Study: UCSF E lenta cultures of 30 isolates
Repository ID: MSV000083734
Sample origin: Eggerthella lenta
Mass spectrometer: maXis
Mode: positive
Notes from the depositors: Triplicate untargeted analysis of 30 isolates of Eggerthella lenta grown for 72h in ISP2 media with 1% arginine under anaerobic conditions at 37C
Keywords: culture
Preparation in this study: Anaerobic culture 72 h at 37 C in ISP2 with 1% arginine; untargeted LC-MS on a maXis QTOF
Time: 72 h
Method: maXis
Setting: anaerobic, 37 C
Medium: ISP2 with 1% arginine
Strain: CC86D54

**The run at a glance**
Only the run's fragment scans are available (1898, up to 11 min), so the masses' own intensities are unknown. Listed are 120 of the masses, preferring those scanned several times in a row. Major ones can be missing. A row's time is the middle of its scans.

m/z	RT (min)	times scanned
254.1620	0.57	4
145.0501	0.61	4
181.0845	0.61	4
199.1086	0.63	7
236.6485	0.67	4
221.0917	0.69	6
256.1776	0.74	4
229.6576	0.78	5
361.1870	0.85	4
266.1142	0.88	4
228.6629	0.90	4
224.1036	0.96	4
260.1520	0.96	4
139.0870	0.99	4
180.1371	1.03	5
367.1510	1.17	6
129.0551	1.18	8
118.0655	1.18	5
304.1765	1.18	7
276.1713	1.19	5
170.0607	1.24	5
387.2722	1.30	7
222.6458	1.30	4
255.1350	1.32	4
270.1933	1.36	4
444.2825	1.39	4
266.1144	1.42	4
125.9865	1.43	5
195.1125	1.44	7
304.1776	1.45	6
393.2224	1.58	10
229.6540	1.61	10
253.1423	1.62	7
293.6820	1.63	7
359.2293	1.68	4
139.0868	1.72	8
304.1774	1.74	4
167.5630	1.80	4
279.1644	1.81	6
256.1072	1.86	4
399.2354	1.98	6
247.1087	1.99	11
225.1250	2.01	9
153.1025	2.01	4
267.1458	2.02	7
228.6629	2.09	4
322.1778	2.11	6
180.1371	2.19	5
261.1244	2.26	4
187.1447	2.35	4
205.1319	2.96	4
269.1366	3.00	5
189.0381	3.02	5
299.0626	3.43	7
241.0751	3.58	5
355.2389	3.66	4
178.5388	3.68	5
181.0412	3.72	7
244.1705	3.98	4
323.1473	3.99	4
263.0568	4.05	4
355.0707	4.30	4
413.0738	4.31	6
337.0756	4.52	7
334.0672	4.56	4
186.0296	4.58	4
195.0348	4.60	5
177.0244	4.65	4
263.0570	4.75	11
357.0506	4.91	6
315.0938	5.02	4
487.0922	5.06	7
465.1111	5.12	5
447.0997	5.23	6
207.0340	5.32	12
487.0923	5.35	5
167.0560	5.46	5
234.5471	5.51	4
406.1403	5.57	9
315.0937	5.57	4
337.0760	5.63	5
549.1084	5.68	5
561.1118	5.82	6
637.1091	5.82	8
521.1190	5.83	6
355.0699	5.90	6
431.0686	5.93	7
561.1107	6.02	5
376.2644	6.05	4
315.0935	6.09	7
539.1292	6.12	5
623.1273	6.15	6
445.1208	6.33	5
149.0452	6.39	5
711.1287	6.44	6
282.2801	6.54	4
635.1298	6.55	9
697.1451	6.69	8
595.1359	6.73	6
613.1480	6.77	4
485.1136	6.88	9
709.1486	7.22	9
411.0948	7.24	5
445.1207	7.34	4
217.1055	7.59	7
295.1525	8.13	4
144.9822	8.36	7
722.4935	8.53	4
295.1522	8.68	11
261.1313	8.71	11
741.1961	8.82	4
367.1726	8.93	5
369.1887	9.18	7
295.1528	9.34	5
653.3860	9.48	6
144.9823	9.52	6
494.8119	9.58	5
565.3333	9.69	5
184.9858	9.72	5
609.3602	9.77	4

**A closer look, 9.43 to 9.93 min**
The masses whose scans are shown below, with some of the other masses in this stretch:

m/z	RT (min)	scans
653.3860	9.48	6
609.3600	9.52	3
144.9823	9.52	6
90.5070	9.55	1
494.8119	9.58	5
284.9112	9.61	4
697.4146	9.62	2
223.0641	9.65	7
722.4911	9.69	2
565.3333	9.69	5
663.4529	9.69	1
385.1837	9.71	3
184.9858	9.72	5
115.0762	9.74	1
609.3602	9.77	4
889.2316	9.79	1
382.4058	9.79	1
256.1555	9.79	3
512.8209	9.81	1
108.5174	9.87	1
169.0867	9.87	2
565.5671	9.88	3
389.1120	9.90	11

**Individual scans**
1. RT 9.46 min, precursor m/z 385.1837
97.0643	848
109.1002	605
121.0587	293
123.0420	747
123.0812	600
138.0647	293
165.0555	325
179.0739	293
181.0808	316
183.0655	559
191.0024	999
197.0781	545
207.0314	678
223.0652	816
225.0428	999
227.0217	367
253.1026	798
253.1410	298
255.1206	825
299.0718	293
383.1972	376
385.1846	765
Tentative composition C19H29O8+. A better scan would help confirm this. Some main peaks are unassigned, so the spectrum may be mixed.

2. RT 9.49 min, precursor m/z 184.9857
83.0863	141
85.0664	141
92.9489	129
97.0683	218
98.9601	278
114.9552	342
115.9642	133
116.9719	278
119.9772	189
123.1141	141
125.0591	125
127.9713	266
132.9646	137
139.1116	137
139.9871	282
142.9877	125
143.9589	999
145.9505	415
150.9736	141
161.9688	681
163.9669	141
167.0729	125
Reads as inorganic or metal-containing ion.

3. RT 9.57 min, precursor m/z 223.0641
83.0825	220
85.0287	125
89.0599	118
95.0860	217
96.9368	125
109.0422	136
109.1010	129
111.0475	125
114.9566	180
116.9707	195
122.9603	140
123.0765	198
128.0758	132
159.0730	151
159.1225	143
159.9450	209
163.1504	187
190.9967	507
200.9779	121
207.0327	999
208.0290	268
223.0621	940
Fragments with one fitting formula: 95.0860 C7H11+, 89.0599 C4H9O2+, 85.0287 C4H5O2+.

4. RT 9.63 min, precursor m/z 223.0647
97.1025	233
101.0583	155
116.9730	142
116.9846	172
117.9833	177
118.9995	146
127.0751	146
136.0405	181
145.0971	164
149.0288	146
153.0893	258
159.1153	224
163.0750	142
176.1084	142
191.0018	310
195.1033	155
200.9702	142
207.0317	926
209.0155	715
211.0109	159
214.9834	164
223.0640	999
No annotation.

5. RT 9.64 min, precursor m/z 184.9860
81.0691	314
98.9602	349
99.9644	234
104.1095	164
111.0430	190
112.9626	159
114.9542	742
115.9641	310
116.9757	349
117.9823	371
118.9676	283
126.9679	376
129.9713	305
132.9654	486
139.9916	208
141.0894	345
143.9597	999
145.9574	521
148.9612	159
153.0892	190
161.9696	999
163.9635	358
Reads as inorganic or metal-containing ion.

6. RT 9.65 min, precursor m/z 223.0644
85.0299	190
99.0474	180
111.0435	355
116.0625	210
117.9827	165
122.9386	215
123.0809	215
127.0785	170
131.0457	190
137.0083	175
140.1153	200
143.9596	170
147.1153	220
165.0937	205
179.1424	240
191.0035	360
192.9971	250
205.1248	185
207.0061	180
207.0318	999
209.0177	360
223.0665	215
Unassigned.

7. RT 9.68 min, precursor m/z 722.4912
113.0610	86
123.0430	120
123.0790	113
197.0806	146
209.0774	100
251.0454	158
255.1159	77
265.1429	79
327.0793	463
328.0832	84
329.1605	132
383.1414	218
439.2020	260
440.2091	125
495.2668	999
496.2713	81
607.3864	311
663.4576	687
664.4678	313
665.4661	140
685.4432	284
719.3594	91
No annotation.

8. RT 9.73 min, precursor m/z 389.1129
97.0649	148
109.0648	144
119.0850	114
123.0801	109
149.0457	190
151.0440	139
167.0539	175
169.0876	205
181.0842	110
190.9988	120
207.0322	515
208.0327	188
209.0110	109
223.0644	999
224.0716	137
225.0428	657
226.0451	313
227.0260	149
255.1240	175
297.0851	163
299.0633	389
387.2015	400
Reads as siloxane background ion.

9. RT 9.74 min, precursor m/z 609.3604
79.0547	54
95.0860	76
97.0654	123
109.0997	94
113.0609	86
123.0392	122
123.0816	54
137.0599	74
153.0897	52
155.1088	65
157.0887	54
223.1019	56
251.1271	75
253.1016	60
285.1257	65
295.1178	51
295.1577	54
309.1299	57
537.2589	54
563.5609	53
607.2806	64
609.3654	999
Tentative composition C31H54NaO10+. A better scan would help confirm this.
Peak assignments:
  79.0547: C6H7+
  95.0860: C7H11+
  97.0654: C6H9O+
  113.0609: C6H9O2+
  123.0816: C8H11O+
  137.0599: C8H9O2+
  153.0897: C7H14NaO2+
  253.1016: C20H13+
  295.1178: C15H19O6+
  609.3654: precursor

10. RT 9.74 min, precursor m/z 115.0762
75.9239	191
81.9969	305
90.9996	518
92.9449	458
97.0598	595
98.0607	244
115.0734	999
Ion formula C6H11O2+; adduct and structure open. A better scan would help confirm this.

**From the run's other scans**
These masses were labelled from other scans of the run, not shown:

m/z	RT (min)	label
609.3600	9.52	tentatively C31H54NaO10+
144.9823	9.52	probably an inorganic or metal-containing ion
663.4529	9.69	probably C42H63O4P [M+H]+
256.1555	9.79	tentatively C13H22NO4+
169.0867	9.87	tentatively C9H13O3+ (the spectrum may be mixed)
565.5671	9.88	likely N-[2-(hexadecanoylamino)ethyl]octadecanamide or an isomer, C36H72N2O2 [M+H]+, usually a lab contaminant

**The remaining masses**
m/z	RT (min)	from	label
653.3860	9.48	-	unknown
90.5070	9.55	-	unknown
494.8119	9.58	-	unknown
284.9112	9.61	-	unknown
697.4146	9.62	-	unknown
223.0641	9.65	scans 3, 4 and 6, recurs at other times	unknown (perhaps background, or a peak's tail)
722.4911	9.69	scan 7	unknown
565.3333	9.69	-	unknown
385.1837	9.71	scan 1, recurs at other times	tentatively C19H29O8+ (the spectrum may be mixed) (perhaps background, or a peak's tail)
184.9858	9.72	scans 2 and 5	probably an inorganic or metal-containing ion
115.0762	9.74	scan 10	probably C6H11O2+
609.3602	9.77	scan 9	tentatively C31H54NaO10+
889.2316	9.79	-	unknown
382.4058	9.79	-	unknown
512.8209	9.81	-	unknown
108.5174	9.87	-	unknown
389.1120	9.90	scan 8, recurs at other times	probably a siloxane background ion (perhaps background, or a peak's tail)